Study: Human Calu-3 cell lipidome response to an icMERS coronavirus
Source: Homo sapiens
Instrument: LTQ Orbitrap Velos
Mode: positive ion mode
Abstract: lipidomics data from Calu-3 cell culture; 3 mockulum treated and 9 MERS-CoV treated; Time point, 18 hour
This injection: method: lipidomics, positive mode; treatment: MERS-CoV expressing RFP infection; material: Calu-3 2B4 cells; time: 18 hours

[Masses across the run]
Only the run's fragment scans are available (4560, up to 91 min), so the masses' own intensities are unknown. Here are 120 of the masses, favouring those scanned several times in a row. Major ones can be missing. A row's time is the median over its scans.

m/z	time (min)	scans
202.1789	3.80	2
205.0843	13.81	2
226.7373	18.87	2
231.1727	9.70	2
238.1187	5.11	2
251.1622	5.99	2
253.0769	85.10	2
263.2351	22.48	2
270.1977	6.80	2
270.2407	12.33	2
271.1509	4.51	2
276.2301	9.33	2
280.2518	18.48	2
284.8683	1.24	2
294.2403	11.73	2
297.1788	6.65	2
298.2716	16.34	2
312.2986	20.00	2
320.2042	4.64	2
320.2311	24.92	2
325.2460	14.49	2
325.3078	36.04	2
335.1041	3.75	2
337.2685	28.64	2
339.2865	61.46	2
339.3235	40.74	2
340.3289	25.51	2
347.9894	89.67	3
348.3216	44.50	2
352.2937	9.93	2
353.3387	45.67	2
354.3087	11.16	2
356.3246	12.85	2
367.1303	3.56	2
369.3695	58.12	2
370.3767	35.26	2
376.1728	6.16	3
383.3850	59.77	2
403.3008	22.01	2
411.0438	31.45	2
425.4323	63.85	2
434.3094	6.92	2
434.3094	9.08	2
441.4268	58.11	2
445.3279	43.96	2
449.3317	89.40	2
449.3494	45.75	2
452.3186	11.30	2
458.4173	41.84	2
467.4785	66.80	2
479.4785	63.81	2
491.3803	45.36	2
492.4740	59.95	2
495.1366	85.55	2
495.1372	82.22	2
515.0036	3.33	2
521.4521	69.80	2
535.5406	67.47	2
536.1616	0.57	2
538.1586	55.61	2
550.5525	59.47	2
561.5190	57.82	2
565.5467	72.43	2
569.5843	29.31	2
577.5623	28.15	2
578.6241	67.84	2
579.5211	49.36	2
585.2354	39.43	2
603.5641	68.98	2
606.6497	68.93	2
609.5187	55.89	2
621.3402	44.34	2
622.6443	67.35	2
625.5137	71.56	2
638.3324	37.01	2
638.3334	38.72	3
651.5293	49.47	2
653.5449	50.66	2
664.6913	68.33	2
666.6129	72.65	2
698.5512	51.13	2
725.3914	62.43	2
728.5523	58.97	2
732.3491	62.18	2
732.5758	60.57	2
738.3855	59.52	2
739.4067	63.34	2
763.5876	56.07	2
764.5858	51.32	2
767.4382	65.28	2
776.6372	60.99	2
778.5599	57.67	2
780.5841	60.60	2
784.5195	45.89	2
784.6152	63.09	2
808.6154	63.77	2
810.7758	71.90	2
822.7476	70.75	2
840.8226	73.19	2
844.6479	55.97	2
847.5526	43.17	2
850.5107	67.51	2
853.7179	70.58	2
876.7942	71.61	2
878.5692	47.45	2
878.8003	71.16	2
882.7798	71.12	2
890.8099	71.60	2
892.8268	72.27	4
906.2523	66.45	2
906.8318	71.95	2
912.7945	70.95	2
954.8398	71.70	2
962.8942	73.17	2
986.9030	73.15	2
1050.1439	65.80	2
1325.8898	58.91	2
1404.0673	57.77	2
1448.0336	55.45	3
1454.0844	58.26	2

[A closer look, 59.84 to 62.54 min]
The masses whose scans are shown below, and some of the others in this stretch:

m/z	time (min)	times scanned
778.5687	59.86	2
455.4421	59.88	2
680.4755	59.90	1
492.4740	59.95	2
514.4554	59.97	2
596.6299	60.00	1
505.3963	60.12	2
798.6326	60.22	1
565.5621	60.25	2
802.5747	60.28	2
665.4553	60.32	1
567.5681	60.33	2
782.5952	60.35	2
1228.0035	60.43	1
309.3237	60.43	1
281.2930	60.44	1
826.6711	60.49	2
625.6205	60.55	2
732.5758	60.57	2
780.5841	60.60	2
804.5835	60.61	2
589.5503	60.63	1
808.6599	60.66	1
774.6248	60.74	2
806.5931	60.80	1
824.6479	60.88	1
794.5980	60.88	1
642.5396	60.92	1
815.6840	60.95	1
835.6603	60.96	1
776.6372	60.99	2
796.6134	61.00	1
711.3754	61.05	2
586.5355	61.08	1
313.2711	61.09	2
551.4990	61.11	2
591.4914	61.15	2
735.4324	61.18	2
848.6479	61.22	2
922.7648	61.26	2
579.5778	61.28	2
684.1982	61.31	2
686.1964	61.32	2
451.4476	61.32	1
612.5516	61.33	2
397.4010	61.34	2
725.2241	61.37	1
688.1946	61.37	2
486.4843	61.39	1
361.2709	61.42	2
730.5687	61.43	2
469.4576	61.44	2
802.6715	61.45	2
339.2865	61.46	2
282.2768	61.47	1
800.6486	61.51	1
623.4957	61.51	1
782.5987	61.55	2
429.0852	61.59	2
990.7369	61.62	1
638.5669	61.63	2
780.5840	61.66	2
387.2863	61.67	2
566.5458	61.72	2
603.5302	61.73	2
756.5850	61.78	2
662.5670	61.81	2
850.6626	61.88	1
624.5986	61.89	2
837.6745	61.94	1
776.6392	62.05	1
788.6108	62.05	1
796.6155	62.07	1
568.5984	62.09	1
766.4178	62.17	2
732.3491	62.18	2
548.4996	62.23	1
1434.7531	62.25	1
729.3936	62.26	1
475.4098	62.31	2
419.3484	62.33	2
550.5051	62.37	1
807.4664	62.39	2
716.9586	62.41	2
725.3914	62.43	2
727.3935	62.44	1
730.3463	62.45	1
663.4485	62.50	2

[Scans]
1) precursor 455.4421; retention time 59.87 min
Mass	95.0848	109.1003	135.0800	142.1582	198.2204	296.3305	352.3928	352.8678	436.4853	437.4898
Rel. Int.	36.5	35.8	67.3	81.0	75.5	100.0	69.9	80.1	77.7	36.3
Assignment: Ion formula probably C29H59O3+. A better scan would help confirm this.

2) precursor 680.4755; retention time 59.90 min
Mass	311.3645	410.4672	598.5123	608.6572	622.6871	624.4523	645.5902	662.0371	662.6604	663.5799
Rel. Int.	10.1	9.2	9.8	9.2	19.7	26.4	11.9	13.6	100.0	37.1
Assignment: Ion formula probably C42H67NO4P+. Another ion of the same compound would help confirm this.

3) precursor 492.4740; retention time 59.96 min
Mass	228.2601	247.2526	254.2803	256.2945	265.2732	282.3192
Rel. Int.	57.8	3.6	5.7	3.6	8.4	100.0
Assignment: Composition C32H62NO2+; not identified further. A better scan would help confirm this. Some main peaks are unassigned, so the spectrum may be mixed.

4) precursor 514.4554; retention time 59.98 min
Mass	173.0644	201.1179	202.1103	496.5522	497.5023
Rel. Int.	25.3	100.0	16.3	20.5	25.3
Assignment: Composition C32H61NNaO2+; not identified further. Another ion of the same compound would help confirm this.

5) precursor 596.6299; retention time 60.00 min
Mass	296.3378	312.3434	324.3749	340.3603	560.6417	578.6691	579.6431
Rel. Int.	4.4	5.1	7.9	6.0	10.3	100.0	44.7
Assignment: Ion formula probably C39H82NO2+. A better scan would help confirm this.

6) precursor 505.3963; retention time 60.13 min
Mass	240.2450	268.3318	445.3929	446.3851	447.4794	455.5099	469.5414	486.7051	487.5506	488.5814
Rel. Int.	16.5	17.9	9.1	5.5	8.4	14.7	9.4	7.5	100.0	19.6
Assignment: Ion formula probably C30H53N2O4+. A better scan would help confirm this.

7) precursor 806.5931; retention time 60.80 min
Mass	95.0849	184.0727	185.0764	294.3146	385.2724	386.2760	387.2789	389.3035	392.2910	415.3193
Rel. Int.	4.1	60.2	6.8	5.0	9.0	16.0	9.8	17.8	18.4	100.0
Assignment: Ion formula probably C47H83NO7P+. What was isolated is the M+2 isotope of that ion.

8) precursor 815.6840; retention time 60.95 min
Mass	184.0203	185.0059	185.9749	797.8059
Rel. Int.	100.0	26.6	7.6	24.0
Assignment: Ion formula probably C47H94N2O6P+. What was isolated is the M+2 isotope of that ion.

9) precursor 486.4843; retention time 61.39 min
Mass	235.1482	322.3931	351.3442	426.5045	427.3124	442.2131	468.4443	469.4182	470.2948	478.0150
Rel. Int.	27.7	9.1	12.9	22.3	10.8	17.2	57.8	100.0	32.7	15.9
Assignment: Ion formula probably C30H64NO3+. A better scan would help confirm this.

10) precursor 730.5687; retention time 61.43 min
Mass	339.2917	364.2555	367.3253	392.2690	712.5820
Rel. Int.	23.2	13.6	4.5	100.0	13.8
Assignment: Composition C41H81NO7P+; not identified further. Class: Glycerophospholipids. A better scan would help confirm this.
Fragment ions:
m/z 339.2917 C24H37N+•

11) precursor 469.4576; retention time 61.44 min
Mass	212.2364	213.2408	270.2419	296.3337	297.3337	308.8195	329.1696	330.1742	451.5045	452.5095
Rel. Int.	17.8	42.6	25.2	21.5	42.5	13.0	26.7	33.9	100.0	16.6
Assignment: Ion formula probably C30H61O3+. A better scan would help confirm this.

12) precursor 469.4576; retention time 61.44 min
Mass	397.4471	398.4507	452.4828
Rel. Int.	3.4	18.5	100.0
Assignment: Ion formula probably C30H61O3+. A better scan would help confirm this. Some main peaks are unassigned, so the spectrum may be mixed.

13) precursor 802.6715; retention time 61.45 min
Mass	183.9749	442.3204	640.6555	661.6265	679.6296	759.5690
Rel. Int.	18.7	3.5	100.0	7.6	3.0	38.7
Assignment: Tentatively the lipid HexCer 40:0;O3 (C46H91NO9, [M+H]+). A better scan would help confirm this.
Fragment ions:
m/z 640.6555 C41H86NO3+

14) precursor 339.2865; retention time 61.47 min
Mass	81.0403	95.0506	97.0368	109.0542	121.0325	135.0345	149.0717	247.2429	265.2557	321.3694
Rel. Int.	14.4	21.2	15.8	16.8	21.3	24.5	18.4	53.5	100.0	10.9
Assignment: Composition C21H39O3+; not identified further. A better scan would help confirm this. Some main peaks are unassigned, so the spectrum may be mixed.

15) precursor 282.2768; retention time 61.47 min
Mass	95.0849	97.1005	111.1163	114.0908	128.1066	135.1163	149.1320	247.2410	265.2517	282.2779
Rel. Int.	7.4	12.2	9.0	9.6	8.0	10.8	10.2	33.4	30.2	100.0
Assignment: Tentatively the lipid FA 18:1 amide (C18H35NO, [M+H]+).
Fragment ions:
m/z 95.0849 C7H11+
m/z 97.1005 C7H13+
m/z 111.1163 C8H15+
m/z 114.0908 C6H12NO+
m/z 128.1066 C7H14NO+
m/z 135.1163 C10H15+
m/z 149.1320 C11H17+
m/z 247.2410 C18H31+
m/z 265.2517 C18H33O+
m/z 282.2779 C18H36NO+ precursor

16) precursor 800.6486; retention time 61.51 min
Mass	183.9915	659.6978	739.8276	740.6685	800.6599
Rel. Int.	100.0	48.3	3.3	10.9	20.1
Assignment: Ion formula probably C46H91NO7P+. Class: Glycerophospholipids. A better scan would help confirm this.
Fragment ions:
m/z 183.9915 C7H5O4P+•

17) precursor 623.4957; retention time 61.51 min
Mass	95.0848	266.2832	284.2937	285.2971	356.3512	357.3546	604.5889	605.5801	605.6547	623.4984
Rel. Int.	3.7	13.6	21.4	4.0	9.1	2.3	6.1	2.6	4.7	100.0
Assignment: Ion formula probably C39H68NaO4+. Another ion of the same compound would help confirm this.

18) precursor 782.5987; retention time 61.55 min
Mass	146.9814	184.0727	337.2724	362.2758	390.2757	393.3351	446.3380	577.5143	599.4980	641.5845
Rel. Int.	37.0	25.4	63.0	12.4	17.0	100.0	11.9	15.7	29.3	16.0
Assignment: Ion formula probably C45H85NO7P+. Class: Glycerophospholipids. A better scan would help confirm this.
Fragment ions:
m/z 184.0727 C5H15NO4P+
m/z 337.2724 C21H37O3+
m/z 390.2757 C20H41NO4P+
m/z 393.3351 C25H45O3+
m/z 446.3380 C24H49NO4P+
m/z 641.5845 C43H77O3+

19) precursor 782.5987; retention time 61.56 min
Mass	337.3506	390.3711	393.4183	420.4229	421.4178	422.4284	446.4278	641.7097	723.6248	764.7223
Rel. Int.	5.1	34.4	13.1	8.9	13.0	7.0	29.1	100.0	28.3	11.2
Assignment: Composition C45H85NO7P+; not identified further. A better scan would help confirm this. Some main peaks are unassigned, so the spectrum may be mixed.

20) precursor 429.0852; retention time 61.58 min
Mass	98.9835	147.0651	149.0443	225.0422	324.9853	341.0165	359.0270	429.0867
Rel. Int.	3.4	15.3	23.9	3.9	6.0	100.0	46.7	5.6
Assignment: Likely siloxane background ion.

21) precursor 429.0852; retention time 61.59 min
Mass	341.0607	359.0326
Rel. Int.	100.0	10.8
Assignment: Likely siloxane background ion. A better scan would help confirm this.

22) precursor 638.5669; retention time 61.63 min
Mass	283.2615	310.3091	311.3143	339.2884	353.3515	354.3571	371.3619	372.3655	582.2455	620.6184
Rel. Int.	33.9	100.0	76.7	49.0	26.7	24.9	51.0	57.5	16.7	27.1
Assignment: Ion formula probably C39H76NO5+.

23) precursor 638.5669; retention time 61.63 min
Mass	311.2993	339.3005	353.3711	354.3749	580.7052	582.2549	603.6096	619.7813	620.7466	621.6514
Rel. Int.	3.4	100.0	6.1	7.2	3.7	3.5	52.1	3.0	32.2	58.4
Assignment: Composition C39H76NO5+; not identified further. A better scan would help confirm this. Some main peaks are unassigned, so the spectrum may be mixed.

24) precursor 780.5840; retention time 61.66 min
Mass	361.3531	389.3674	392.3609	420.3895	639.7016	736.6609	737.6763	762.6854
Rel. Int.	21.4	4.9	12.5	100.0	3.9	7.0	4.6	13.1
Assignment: Composition C45H83NO7P+; not identified further. A better scan would help confirm this.

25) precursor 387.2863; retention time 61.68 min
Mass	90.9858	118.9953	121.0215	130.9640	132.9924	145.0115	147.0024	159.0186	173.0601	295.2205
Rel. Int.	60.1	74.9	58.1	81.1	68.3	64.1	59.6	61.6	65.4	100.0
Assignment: Composition C25H39O3+; not identified further. A better scan would help confirm this. Some main peaks are unassigned, so the spectrum may be mixed.

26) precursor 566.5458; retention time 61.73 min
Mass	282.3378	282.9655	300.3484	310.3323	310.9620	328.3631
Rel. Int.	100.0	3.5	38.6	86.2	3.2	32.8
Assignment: Composition C36H72NO3+; not identified further. A better scan would help confirm this. Some main peaks are unassigned, so the spectrum may be mixed.

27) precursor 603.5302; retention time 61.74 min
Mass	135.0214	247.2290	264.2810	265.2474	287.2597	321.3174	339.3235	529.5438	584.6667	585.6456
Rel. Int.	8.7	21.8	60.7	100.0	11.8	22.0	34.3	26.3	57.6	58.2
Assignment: Ion formula probably C39H71O4+.

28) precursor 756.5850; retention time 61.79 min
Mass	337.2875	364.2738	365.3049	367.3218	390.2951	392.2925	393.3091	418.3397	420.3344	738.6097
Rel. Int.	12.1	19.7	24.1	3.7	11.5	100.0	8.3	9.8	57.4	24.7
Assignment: Likely the lipid PE O-38:3 (C43H82NO7P, [M+H]+).
Fragment ions:
m/z 337.2875 C25H37+
m/z 365.3049 C23H41O3+

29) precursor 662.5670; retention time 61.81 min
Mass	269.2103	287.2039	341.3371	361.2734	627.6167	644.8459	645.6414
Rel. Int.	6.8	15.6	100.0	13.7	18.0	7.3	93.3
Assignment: Ion formula probably C41H76NO5+. A better scan would help confirm this. Some main peaks are unassigned, so the spectrum may be mixed.

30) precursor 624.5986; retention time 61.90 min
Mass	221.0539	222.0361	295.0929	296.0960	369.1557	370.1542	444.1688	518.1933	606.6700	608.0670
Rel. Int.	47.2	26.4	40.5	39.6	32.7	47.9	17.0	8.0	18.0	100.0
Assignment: Likely siloxane background ion. A better scan would help confirm this.

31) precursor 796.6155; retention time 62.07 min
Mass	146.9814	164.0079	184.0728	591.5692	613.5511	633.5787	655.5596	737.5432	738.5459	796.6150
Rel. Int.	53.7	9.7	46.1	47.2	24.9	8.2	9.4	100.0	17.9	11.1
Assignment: Ion formula probably C44H88NNaO7P+. Class: Glycerophospholipids.
Fragment ions:
m/z 146.9814 C2H5NaO4P+
m/z 164.0079 C2H8NNaO4P+
m/z 591.5692 C39H75O3+
m/z 737.5432 C41H79NaO7P+
m/z 796.6150 C44H88NNaO7P+ precursor

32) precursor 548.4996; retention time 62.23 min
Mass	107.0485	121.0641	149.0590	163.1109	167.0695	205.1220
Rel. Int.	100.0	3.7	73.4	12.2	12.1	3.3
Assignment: [M+NH4]+ of C35H62O3; probably Irganox 1076, CCCCCCCCCCCCCCCCCCOC(=O)CCc1cc(C(C)(C)C)c(O)c(C(C)(C)C)c1 or a near isomer. Class: Fatty Acyls.
Fragment ions:
m/z 107.0485 C7H7O+
m/z 149.0590 C9H9O2+
m/z 163.1109 C11H15O+
m/z 167.0695 C9H11O3+

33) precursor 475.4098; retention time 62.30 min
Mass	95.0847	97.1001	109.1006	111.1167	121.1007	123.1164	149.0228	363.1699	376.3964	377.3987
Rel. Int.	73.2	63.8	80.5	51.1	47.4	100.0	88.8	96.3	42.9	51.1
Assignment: Ion formula probably C31H55O3+.

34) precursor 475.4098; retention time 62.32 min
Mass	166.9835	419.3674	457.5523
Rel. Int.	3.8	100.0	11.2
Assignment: Ion formula probably C31H55O3+. A better scan would help confirm this.

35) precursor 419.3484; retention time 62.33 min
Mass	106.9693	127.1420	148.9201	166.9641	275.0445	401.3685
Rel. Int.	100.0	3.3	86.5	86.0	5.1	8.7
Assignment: Composition C27H47O3+; not identified further. A better scan would help confirm this. Some main peaks are unassigned, so the spectrum may be mixed.

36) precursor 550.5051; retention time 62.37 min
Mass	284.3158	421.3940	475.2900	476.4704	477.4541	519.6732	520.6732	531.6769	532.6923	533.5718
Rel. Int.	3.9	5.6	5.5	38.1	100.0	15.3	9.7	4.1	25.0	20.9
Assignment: Ion formula probably C35H66NO3+. What was isolated is the M+2 isotope of that ion.

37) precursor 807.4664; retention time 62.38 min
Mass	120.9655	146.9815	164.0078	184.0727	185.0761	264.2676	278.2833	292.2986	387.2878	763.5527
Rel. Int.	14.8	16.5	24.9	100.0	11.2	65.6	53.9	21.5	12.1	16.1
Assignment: Unknown.

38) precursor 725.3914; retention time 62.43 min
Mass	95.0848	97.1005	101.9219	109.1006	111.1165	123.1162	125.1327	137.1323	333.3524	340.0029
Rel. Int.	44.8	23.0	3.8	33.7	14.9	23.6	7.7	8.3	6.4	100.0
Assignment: Small ions: 137.1323 C10H17+, 123.1162 C9H15+, 111.1165 C8H15+, 109.1006 C8H13+, 97.1005 C7H13+, 95.0848 C7H11+.

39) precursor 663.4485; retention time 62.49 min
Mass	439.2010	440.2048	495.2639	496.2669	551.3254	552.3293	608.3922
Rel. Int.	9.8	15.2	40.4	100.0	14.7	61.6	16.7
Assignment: Likely Tris(2,4-di-tert-butylphenyl)phosphate, CC(C)(C)c1ccc(OP(=O)(Oc2ccc(C(C)(C)C)cc2C(C)(C)C)Oc2ccc(C(C)(C)C)cc2C(C)(C)C)c(C(C)(C)C)c1 (C42H63O4P, [M+H]+). Some main peaks are unassigned, so the spectrum may be mixed.

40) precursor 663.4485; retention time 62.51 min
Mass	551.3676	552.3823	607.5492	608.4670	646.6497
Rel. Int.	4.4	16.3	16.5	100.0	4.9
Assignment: Composition C42H64O4P+; not identified further. A better scan would help confirm this. Some main peaks are unassigned, so the spectrum may be mixed.

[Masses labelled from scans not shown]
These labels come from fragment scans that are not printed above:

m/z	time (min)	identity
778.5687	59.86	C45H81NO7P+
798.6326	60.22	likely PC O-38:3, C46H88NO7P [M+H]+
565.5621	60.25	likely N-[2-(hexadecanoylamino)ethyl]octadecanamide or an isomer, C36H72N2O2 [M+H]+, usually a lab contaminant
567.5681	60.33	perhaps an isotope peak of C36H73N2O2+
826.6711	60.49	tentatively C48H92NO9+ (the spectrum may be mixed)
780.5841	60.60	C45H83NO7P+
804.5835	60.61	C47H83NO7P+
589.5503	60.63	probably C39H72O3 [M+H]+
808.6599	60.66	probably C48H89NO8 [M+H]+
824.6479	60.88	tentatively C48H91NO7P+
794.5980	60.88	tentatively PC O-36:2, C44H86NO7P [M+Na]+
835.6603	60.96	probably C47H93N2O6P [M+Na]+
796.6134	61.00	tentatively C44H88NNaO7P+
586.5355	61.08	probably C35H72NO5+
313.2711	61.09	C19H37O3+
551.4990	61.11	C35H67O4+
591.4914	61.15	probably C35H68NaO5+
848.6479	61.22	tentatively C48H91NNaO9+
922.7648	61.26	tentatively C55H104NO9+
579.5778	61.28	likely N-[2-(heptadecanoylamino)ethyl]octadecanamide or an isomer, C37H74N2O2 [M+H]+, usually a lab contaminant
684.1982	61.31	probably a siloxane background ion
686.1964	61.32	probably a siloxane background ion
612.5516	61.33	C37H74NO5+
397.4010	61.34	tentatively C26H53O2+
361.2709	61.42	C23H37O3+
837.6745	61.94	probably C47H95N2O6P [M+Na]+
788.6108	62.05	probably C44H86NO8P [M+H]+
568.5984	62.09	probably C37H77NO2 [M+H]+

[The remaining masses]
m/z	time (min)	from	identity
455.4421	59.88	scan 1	tentatively C29H59O3+
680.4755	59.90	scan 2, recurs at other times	tentatively C42H67NO4P+ (perhaps background, or a peak's tail)
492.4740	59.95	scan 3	probably C32H62NO2+ (the spectrum may be mixed)
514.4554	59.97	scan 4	probably C32H61NNaO2+
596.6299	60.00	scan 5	tentatively C39H82NO2+
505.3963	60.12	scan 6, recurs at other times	tentatively C30H53N2O4+ (perhaps background, or a peak's tail)
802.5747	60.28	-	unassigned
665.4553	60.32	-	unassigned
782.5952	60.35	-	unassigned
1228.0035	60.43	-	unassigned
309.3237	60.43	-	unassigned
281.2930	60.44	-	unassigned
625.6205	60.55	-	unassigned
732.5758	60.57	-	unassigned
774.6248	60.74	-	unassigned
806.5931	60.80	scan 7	perhaps an isotope peak of C47H83NO7P+
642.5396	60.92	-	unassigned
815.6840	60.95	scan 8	perhaps an isotope peak of C47H94N2O6P+
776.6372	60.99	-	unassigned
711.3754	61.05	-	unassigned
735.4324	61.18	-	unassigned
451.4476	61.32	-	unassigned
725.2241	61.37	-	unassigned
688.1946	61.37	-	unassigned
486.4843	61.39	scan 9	tentatively C30H64NO3+
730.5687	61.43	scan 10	probably C41H81NO7P+
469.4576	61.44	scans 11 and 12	tentatively C30H61O3+
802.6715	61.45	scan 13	tentatively HexCer 40:0;O3, C46H91NO9 [M+H]+
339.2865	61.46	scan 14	probably C21H39O3+ (the spectrum may be mixed)
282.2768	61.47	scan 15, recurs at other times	tentatively FA 18:1 amide, C18H35NO [M+H]+, usually a lab contaminant (perhaps background, or a peak's tail)
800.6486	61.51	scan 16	tentatively C46H91NO7P+
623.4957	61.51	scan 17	tentatively C39H68NaO4+
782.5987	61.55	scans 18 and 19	tentatively C45H85NO7P+
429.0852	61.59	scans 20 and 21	probably a siloxane background ion
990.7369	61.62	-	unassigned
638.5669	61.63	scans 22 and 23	tentatively C39H76NO5+
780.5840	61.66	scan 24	probably C45H83NO7P+
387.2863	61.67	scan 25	probably C25H39O3+ (the spectrum may be mixed)
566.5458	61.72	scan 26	probably C36H72NO3+ (the spectrum may be mixed)
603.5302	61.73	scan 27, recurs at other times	tentatively C39H71O4+ (perhaps background, or a peak's tail)
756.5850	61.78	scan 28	likely PE O-38:3, C43H82NO7P [M+H]+
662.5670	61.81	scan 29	tentatively C41H76NO5+ (the spectrum may be mixed)
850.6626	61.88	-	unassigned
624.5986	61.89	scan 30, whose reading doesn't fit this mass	unassigned
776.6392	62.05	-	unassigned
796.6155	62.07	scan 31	tentatively C44H88NNaO7P+
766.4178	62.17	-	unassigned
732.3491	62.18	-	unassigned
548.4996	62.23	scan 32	likely Irganox 1076 or an isomer, C35H62O3 [M+NH4]+, usually a lab contaminant
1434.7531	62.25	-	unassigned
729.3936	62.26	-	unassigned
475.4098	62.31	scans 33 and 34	tentatively C31H55O3+
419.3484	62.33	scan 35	probably C27H47O3+ (the spectrum may be mixed)
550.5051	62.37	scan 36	perhaps an isotope peak of C35H66NO3+
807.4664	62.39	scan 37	unassigned
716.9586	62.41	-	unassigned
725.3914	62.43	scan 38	unassigned
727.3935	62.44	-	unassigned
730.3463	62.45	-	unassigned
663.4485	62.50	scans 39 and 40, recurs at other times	likely Tris(2,4-di-tert-butylphenyl)phosphate, C42H63O4P [M+H]+ (the spectrum may be mixed), usually a lab contaminant (perhaps background, or a peak's tail)